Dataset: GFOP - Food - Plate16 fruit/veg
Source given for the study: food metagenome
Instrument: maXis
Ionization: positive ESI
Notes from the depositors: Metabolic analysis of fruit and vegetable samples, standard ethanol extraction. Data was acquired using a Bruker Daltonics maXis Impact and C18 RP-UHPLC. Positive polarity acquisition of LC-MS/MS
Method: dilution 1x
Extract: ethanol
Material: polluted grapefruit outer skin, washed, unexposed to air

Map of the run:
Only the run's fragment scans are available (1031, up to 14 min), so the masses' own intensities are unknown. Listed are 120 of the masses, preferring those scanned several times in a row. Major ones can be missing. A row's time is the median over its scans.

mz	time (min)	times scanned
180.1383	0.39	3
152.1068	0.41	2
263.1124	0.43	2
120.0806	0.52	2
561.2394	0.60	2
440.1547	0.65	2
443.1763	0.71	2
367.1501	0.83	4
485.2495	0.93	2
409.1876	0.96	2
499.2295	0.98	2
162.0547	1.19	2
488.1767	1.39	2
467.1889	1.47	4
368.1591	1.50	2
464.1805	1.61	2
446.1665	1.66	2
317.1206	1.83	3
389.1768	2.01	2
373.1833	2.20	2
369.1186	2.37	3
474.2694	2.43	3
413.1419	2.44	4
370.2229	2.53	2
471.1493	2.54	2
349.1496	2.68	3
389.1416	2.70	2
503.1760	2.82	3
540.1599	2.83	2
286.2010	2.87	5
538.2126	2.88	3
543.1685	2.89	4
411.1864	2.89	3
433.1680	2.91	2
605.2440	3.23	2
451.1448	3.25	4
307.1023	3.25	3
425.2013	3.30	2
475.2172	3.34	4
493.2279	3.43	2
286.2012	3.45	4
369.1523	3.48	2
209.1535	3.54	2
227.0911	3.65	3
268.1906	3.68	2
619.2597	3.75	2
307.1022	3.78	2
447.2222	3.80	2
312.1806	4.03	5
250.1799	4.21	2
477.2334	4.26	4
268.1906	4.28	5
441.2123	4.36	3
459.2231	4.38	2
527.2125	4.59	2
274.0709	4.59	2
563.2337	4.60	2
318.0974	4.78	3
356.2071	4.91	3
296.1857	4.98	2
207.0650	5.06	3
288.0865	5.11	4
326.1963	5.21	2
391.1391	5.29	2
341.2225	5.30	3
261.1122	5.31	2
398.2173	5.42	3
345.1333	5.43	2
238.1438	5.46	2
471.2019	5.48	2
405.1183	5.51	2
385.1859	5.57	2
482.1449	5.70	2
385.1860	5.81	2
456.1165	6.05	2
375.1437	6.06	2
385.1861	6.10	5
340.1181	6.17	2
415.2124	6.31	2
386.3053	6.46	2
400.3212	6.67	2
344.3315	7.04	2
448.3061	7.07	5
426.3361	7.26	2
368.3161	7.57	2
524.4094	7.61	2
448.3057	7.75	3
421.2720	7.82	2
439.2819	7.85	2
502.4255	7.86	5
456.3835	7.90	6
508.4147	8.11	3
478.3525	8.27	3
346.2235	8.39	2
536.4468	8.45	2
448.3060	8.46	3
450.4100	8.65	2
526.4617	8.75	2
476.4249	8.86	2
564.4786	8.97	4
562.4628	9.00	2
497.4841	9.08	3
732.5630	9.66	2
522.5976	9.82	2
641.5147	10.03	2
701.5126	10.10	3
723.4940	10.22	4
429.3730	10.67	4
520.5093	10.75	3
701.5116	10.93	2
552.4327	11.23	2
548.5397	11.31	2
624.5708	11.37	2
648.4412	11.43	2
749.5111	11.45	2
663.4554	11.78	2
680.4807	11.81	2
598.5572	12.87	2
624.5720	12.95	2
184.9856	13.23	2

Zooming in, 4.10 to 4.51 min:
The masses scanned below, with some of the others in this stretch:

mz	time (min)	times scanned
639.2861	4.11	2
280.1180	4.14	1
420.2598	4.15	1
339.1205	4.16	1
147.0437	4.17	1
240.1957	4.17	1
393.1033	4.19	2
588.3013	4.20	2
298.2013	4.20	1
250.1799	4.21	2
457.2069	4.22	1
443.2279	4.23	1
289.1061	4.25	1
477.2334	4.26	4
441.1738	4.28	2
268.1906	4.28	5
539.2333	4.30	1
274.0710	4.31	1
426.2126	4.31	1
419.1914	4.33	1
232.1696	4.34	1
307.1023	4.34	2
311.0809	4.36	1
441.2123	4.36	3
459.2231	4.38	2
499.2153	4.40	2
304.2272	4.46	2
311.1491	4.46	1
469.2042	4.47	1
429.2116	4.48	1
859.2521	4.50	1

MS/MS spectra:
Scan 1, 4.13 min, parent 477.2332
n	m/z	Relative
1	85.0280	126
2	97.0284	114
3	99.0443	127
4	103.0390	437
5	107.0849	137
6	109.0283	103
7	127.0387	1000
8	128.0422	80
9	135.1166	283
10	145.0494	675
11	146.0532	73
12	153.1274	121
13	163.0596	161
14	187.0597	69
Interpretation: Ion C22H37O11+, likely [M+H]+ of C22H36O11; structure open. Likely class: Saccharolipids.
Peak formulas, by exact mass: 187.0597 C8H11O5+; 163.0596 C6H11O5+; 153.1274 C10H17O+; 145.0494 C6H9O4+; 135.1166 C10H15+; 127.0387 C6H7O3+; 109.0283 C6H5O2+; 107.0849 C8H11+; 103.0390 C4H7O3+; 99.0443 C5H7O2+; 97.0284 C5H5O2+; 85.0280 C4H5O2+

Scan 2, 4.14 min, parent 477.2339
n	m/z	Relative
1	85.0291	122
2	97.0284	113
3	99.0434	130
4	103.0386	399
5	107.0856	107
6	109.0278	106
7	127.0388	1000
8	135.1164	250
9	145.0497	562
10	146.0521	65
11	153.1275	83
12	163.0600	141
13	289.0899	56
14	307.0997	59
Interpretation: Ion C22H37O11+, likely [M+H]+ of C22H36O11; structure open. Likely class: Saccharolipids.
Peak formulas, by exact mass: 163.0600 C6H11O5+; 153.1275 C10H17O+; 145.0497 C6H9O4+; 135.1164 C10H15+; 127.0388 C6H7O3+; 109.0278 C6H5O2+; 107.0856 C8H11+; 103.0386 C4H7O3+; 99.0434 C5H7O2+; 97.0284 C5H5O2+; 85.0291 C4H5O2+

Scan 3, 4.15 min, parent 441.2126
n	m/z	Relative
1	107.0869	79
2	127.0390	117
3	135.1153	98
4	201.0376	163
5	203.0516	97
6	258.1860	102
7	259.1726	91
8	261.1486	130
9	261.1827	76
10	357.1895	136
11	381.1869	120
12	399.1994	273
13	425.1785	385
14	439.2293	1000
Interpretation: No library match. No confident formula. Mass differences fit C6H12O6 to 261.1486. Fragments with one fitting formula: 127.0390 C6H7O3+.

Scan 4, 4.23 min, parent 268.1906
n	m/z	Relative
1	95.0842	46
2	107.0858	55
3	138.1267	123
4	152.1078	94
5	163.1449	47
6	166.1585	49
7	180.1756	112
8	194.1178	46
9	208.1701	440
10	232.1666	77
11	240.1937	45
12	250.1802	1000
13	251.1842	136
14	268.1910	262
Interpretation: Ion C15H26NO3+, likely [M+H]+ of C15H25NO3; structure open. This scan alone may not settle the call.
Peak formulas, by exact mass: 268.1910 C15H26NO3+ (precursor); 250.1802 C15H24NO2+ (H2O lost); 208.1701 C13H22NO+ (C2H4O2 lost); 194.1178 C11H16NO2+ (C4H10O lost); 166.1585 C11H20N+ (C4H6O3 lost); 152.1078 C9H14NO+ (C6H12O2 lost); 138.1267 C9H16N+ (C6H10O3 lost); 107.0858 C8H11+ (C7H15NO3 lost)

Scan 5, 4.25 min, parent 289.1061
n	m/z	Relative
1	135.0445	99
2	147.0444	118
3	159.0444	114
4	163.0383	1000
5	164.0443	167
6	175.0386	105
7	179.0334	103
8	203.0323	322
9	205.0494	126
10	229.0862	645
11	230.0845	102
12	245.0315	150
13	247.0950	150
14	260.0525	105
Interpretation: Ion formula probably C16H17O5+.
Peak formulas, by exact mass: 229.0862 C14H13O3+ (C2H4O2 lost); 205.0494 C11H9O4+ (C5H8O lost); 179.0334 C9H7O4+ (C7H10O lost); 175.0386 C10H7O3+ (C6H10O2 lost); 163.0383 C9H7O3+ (C7H10O2 lost); 159.0444 C10H7O2+ (C6H10O3 lost); 147.0444 C9H7O2+ (C7H10O3 lost); 135.0445 C8H7O2+ (C8H10O3 lost)

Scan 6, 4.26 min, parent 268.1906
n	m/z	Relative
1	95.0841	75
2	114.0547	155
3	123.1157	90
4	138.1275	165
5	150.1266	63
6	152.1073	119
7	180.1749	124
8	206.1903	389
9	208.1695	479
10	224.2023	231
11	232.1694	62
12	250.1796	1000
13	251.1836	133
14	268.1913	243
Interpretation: Ion C15H26NO3+, likely [M+H]+ of C15H25NO3; structure open.
Peak formulas, by exact mass: 268.1913 C15H26NO3+ (precursor); 250.1796 C15H24NO2+ (H2O lost); 232.1694 C15H22NO+ (2 H2O lost); 208.1695 C13H22NO+ (C2H4O2 lost); 206.1903 C14H24N+ (CH2O3 lost); 180.1749 C12H22N+ (C3H4O3 lost); 152.1073 C9H14NO+ (C6H12O2 lost); 150.1266 C10H16N+ (C5H10O3 lost); 138.1275 C9H16N+ (C6H10O3 lost); 123.1157 C9H15+ (C6H11NO3 lost); 114.0547 C5H8NO2+ (C10H18O lost)

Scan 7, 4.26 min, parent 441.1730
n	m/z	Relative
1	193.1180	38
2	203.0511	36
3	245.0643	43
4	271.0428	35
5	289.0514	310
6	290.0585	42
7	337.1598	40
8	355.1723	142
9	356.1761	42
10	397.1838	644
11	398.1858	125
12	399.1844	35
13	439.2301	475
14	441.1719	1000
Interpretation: Ion C19H30NaO10+, likely [M+Na]+ of C19H30O10; structure open.

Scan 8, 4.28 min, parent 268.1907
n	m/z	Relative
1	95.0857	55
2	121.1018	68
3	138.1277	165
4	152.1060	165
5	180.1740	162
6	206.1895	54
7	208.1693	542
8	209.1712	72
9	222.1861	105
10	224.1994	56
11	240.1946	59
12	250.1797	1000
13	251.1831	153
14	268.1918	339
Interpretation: Ion C15H26NO3+, likely [M+H]+ of C15H25NO3; structure open.
Peak formulas, by exact mass: 268.1918 C15H26NO3+ (precursor); 250.1797 C15H24NO2+ (H2O lost); 240.1946 C14H26NO2+ (CO lost); 208.1693 C13H22NO+ (C2H4O2 lost); 206.1895 C14H24N+ (CH2O3 lost); 180.1740 C12H22N+ (C3H4O3 lost); 152.1060 C9H14NO+ (C6H12O2 lost); 138.1277 C9H16N+ (C6H10O3 lost); 121.1018 C9H13+ (C6H13NO3 lost); 95.0857 C7H11+ (C8H15NO3 lost)

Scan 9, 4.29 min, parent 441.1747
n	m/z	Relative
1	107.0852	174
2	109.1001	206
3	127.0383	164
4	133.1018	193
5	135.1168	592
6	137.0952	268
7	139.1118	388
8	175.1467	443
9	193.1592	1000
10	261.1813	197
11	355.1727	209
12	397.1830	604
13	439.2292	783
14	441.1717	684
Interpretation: Ion C19H30NaO10+, likely [M+Na]+ of C19H30O10; structure open. This scan alone may not settle the call.
Peak formulas, by exact mass: 441.1717 C19H30NaO10+ (precursor); 397.1830 C18H30NaO8+ (CO2 lost); 355.1727 C16H28NaO7+ (C3H2O3 lost); 261.1813 C15H26NaO2+ (C4H4O8 lost); 193.1592 C13H21O+; 139.1118 C9H15O+; 137.0952 C9H13O+; 135.1168 C10H15+; 133.1018 C10H13+; 127.0383 C6H7O3+; 109.1001 C8H13+; 107.0852 C8H11+

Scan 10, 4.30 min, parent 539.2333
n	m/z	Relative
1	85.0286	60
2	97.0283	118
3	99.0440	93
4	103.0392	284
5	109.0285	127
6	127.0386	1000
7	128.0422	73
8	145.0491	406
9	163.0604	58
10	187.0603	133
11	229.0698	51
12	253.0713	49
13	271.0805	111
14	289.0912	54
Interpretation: Ion formula C23H39O14+; adduct and structure open.
Peak formulas, by exact mass: 289.0912 C12H17O8+; 271.0805 C12H15O7+; 253.0713 C12H13O6+; 229.0698 C10H13O6+; 187.0603 C8H11O5+; 163.0604 C6H11O5+; 145.0491 C6H9O4+; 127.0386 C6H7O3+; 109.0285 C6H5O2+; 103.0392 C4H7O3+; 99.0440 C5H7O2+; 97.0283 C5H5O2+; 85.0286 C4H5O2+

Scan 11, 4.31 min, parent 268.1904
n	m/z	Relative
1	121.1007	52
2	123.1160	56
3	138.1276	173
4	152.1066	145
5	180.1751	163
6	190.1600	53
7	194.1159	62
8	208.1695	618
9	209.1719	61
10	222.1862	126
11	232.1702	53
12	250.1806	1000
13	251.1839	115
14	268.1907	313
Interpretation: Ion C15H26NO3+, likely [M+H]+ of C15H25NO3; structure open.
Peak formulas, by exact mass: 268.1907 C15H26NO3+ (precursor); 250.1806 C15H24NO2+ (H2O lost); 232.1702 C15H22NO+ (2 H2O lost); 208.1695 C13H22NO+ (C2H4O2 lost); 180.1751 C12H22N+ (C3H4O3 lost); 152.1066 C9H14NO+ (C6H12O2 lost); 138.1276 C9H16N+ (C6H10O3 lost); 123.1160 C9H15+ (C6H11NO3 lost); 121.1007 C9H13+ (C6H13NO3 lost)

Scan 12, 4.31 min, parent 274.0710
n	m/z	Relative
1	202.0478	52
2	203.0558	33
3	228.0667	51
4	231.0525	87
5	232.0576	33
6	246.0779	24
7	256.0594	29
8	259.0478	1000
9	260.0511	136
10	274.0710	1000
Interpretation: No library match. Candidate ion formulas, none certain: C14H12NO5+ 0.96. The first would be C14H11NO5 as [M+H]+.

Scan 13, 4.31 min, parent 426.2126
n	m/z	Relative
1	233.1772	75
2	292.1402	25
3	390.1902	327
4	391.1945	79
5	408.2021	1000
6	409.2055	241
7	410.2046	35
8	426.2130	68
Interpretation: Ion formula probably C21H32NO8+.
Peak formulas, by exact mass: 426.2130 C21H32NO8+ (precursor); 408.2021 C21H30NO7+ (H2O lost); 390.1902 C21H28NO6+ (2 H2O lost)

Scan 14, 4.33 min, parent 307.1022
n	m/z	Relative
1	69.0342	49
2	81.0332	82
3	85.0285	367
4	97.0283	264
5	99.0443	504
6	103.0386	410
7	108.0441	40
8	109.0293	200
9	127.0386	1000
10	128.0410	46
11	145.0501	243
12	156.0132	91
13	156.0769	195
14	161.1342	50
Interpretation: Ion formula C12H19O9+; adduct and structure open.
Peak formulas, by exact mass: 145.0501 C6H9O4+ (C6H10O5 lost); 127.0386 C6H7O3+ (C6H12O6 lost); 109.0293 C6H5O2+ (C6H14O7 lost); 103.0386 C4H7O3+; 99.0443 C5H7O2+; 97.0283 C5H5O2+; 85.0285 C4H5O2+; 81.0332 C5H5O+; 69.0342 C4H5O+

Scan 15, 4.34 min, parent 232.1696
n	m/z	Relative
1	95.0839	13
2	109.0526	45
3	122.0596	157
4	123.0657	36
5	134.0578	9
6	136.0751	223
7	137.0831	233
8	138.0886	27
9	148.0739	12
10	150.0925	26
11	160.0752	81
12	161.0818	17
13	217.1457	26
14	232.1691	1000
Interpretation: Ion formula C15H22NO+; adduct and structure open.
Peak formulas, by exact mass: 232.1691 C15H22NO+ (precursor); 217.1457 C14H19NO+•; 160.0752 C10H10NO+ (C5H12 lost); 137.0831 C8H11NO+•; 136.0751 C8H10NO+ (C7H12 lost); 122.0596 C7H8NO+ (C8H14 lost); 109.0526 C6H7NO+•

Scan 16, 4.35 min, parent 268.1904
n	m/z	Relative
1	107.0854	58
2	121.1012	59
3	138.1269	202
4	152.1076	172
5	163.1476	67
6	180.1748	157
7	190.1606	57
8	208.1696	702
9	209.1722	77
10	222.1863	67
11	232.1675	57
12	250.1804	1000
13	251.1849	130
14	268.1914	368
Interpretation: Ion C15H26NO3+, likely [M+H]+ of C15H25NO3; structure open.
Peak formulas, by exact mass: 268.1914 C15H26NO3+ (precursor); 250.1804 C15H24NO2+ (H2O lost); 208.1696 C13H22NO+ (C2H4O2 lost); 180.1748 C12H22N+ (C3H4O3 lost); 163.1476 C12H19+ (C3H7NO3 lost); 152.1076 C9H14NO+ (C6H12O2 lost); 138.1269 C9H16N+ (C6H10O3 lost); 121.1012 C9H13+ (C6H13NO3 lost); 107.0854 C8H11+ (C7H15NO3 lost)

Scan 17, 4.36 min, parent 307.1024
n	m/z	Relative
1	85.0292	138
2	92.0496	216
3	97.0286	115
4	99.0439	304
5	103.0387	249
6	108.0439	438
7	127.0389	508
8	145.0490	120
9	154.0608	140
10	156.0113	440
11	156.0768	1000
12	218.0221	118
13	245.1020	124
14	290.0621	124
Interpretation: Ion formula C12H19O9+; adduct and structure open. This scan alone may not settle the call.

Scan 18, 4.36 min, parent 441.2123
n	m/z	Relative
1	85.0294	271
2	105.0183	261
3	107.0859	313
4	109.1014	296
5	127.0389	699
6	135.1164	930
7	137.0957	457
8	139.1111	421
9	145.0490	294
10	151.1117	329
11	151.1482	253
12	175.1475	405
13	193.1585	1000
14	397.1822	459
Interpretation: Ion C22H33O9+, likely [M+H]+ of C22H32O9; structure open.
Peak formulas, by exact mass: 193.1585 C13H21O+; 175.1475 C13H19+; 151.1482 C11H19+; 151.1117 C10H15O+; 145.0490 C6H9O4+; 139.1111 C9H15O+; 137.0957 C9H13O+; 135.1164 C10H15+; 127.0389 C6H7O3+; 109.1014 C8H13+; 107.0859 C8H11+; 105.0183 C3H5O4+

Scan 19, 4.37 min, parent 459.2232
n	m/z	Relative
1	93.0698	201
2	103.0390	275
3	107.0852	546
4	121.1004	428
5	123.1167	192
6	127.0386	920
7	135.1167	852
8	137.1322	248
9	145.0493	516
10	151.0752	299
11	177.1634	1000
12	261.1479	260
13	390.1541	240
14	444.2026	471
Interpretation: Ion C22H35O10+, likely [M+H]+ of C22H34O10; structure open.
Peak formulas, by exact mass: 261.1479 C16H21O3+ (C6H14O7 lost); 177.1634 C13H21+; 151.0752 C9H11O2+; 145.0493 C6H9O4+; 137.1322 C10H17+; 135.1167 C10H15+; 127.0386 C6H7O3+; 123.1167 C9H15+; 121.1004 C9H13+; 107.0852 C8H11+; 103.0390 C4H7O3+; 93.0698 C7H9+

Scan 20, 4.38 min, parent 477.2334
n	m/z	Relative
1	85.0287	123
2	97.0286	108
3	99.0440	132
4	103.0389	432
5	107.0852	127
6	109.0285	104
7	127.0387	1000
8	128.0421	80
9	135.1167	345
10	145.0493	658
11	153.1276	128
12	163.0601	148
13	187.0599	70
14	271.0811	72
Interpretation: Ion formula C22H37O11+; adduct and structure open. Likely class: Saccharolipids.
Peak formulas, by exact mass: 271.0811 C12H15O7+; 187.0599 C8H11O5+; 163.0601 C6H11O5+; 153.1276 C10H17O+; 145.0493 C6H9O4+; 135.1167 C10H15+; 127.0387 C6H7O3+; 109.0285 C6H5O2+; 107.0852 C8H11+; 103.0389 C4H7O3+; 99.0440 C5H7O2+; 97.0286 C5H5O2+; 85.0287 C4H5O2+

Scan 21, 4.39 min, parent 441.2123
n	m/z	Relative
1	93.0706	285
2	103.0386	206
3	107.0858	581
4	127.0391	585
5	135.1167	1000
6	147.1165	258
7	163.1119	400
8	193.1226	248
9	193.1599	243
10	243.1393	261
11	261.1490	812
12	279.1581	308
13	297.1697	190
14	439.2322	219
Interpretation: Ion formula probably C22H33O9+.
Peak formulas, by exact mass: 297.1697 C16H25O5+ (C6H8O4 lost); 279.1581 C16H23O4+ (C6H10O5 lost); 261.1490 C16H21O3+ (C6H12O6 lost); 193.1226 C12H17O2+; 163.1119 C11H15O+; 147.1165 C11H15+; 135.1167 C10H15+; 127.0391 C6H7O3+; 107.0858 C8H11+; 103.0386 C4H7O3+; 93.0706 C7H9+

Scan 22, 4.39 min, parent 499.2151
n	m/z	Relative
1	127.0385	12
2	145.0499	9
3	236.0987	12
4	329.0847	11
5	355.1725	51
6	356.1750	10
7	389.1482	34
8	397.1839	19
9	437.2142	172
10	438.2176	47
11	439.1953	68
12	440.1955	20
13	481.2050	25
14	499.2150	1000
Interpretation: Ion C22H36NaO11+, likely [M+Na]+ of C22H36O11; structure open. Likely class: Saccharolipids.
Ranked candidates for C22H36O11 [M+Na]+: 0.21 CC(O)(CC(=O)O)CC(=O)OCC1OC(OC2CC3C(O)CC2(C)C3(C)C)C(O)C(O)C1O; 0.79 not listed
Peak formulas, by exact mass: 499.2150 C22H36NaO11+ (precursor); 481.2050 C22H34NaO10+ (H2O lost); 439.1953 C22H31O9+; 437.2142 C21H34NaO8+ (CH2O3 lost); 355.1725 C16H28NaO7+ (C6H8O4 lost); 329.0847 C12H18NaO9+ (C10H18O2 lost); 145.0499 C6H9O4+; 127.0385 C6H7O3+

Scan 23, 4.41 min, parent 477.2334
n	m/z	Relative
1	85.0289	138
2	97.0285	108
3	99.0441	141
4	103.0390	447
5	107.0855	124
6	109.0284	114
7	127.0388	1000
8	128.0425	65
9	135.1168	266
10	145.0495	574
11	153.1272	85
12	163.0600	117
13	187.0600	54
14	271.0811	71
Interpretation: Ion C22H37O11+, likely [M+H]+ of C22H36O11; structure open. Likely class: Saccharolipids.
Peak formulas, by exact mass: 271.0811 C12H15O7+; 187.0600 C8H11O5+; 163.0600 C6H11O5+; 153.1272 C10H17O+; 145.0495 C6H9O4+; 135.1168 C10H15+; 127.0388 C6H7O3+; 109.0284 C6H5O2+; 107.0855 C8H11+; 103.0390 C4H7O3+; 99.0441 C5H7O2+; 97.0285 C5H5O2+; 85.0289 C4H5O2+

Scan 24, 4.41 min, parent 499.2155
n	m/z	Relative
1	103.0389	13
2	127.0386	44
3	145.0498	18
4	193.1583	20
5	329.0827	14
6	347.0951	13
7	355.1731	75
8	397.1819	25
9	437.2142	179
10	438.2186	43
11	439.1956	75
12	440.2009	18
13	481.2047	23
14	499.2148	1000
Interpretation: Ion C22H36NaO11+, likely [M+Na]+ of C22H36O11; structure open. Likely class: Saccharolipids.
Ranked candidates for C22H36O11 [M+Na]+: 0.21 CC(O)(CC(=O)O)CC(=O)OCC1OC(OC2CC3C(O)CC2(C)C3(C)C)C(O)C(O)C1O; 0.79 not listed
Peak formulas, by exact mass: 499.2148 C22H36NaO11+ (precursor); 481.2047 C22H34NaO10+ (H2O lost); 439.1956 C22H31O9+; 437.2142 C21H34NaO8+ (CH2O3 lost); 397.1819 C18H30NaO8+ (C4H6O3 lost); 355.1731 C16H28NaO7+ (C6H8O4 lost); 347.0951 C12H20NaO10+ (C10H16O lost); 329.0827 C12H18NaO9+ (C10H18O2 lost); 193.1583 C13H21O+; 145.0498 C6H9O4+; 127.0386 C6H7O3+; 103.0389 C4H7O3+

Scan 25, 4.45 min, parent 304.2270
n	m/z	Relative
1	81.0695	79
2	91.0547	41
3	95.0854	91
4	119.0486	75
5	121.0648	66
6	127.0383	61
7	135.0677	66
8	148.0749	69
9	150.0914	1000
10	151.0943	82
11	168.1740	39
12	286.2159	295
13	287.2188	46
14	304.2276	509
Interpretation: Ion formula C19H30NO2+; adduct and structure open.
Peak formulas, by exact mass: 304.2276 C19H30NO2+ (precursor); 286.2159 C19H28NO+ (H2O lost); 150.0914 C9H12NO+ (C10H18O lost); 148.0749 C9H10NO+ (C10H20O lost); 121.0648 C8H9O+ (C11H21NO lost); 119.0486 C8H7O+ (C11H23NO lost); 95.0854 C7H11+; 91.0547 C7H7+; 81.0695 C6H9+

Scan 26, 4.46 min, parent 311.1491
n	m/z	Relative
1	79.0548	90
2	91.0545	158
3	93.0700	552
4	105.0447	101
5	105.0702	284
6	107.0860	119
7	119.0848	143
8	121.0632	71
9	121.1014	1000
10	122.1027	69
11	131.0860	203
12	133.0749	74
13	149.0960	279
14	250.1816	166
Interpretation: Ion formula C16H23O6+; adduct and structure open.
Peak formulas, by exact mass: 149.0960 C10H13O+ (C6H10O5 lost); 131.0860 C10H11+ (C6H12O6 lost); 121.1014 C9H13+ (C7H10O6 lost); 119.0848 C9H11+ (C7H12O6 lost); 107.0860 C8H11+; 105.0702 C8H9+; 93.0700 C7H9+; 91.0545 C7H7+; 79.0548 C6H7+

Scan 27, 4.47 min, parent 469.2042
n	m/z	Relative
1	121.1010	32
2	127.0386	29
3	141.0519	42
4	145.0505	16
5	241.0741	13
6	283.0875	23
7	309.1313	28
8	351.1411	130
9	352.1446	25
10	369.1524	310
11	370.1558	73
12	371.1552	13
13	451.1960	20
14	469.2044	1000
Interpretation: Ion C21H34NaO10+, likely [M+Na]+ of C21H34O10; structure open.
Peak formulas, by exact mass: 469.2044 C21H34NaO10+ (precursor); 369.1524 C16H26NaO8+ (C5H8O2 lost); 351.1411 C16H24NaO7+ (C5H10O3 lost); 309.1313 C14H22NaO6+ (C7H12O4 lost); 141.0519 C5H10NaO3+; 127.0386 C6H7O3+; 121.1010 C9H13+

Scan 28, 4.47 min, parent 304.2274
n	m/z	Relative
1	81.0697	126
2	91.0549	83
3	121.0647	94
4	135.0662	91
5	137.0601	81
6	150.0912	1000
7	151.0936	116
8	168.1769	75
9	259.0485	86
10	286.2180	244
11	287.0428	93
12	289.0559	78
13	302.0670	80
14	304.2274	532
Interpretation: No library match. Candidate ion formulas, none certain: C19H30NO2+ 0.89. The first would be C19H29NO2 as [M+H]+. If C19H30NO2+: peaks explained: 150.0912 C9H12NO+, 137.0601 C8H9O2+, 121.0647 C8H9O+, 91.0549 C7H7+, 81.0697 C6H9+.

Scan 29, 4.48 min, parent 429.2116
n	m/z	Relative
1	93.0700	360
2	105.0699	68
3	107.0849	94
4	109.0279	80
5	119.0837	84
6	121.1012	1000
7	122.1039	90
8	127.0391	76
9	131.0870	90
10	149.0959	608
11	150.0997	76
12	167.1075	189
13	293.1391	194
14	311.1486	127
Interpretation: Ion C21H33O9+, likely [M+H]+ of C21H32O9; structure open.
Peak formulas, by exact mass: 311.1486 C16H23O6+ (C5H10O3 lost); 149.0959 C10H13O+; 127.0391 C6H7O3+; 121.1012 C9H13+; 109.0279 C6H5O2+; 107.0849 C8H11+; 105.0699 C8H9+; 93.0700 C7H9+

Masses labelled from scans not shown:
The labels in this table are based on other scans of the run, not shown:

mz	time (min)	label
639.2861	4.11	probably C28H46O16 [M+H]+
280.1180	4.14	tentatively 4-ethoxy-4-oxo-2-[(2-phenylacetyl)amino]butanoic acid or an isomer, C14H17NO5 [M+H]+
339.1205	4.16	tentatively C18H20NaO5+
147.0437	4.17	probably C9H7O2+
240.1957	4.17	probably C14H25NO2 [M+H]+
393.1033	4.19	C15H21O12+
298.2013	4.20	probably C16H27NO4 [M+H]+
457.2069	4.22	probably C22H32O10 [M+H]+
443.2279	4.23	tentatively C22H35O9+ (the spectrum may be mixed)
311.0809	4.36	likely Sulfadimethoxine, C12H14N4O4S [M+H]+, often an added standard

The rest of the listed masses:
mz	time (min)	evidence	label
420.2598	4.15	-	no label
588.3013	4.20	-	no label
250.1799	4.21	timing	probably [M+H-H2O]+ of the molecule that gives 268.1906 (C15H25NO3)
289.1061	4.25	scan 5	tentatively C16H17O5+
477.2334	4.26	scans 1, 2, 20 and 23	probably C22H36O11 [M+H]+
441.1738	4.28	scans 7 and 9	probably C19H30O10 [M+Na]+
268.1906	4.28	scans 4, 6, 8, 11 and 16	probably C15H25NO3 [M+H]+
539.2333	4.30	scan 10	C23H39O14+
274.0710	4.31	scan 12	no label
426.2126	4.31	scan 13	tentatively C21H32NO8+
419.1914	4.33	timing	probably [M+H]+ of the molecule that gives 441.1738 (C19H30O10)
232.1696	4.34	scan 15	C15H22NO+
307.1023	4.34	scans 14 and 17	C12H19O9+
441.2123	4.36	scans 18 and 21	probably C22H32O9 [M+H]+
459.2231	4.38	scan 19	probably C22H34O10 [M+H]+
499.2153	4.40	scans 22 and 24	probably C22H36O11 [M+Na]+
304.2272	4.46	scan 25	C19H30NO2+
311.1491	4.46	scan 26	C16H23O6+
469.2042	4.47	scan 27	probably C21H34O10 [M+Na]+
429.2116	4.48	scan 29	probably C21H32O9 [M+H]+
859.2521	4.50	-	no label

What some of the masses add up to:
- At 4.28 min, 2 masses probably come from one molecule, C19H30O10: 441.1738 [M+Na]+ and 419.1914 [M+H]+.
- At 4.28 min, 2 masses probably come from one molecule, C15H25NO3: 268.1906 [M+H]+ and 250.1799 [M+H-H2O]+.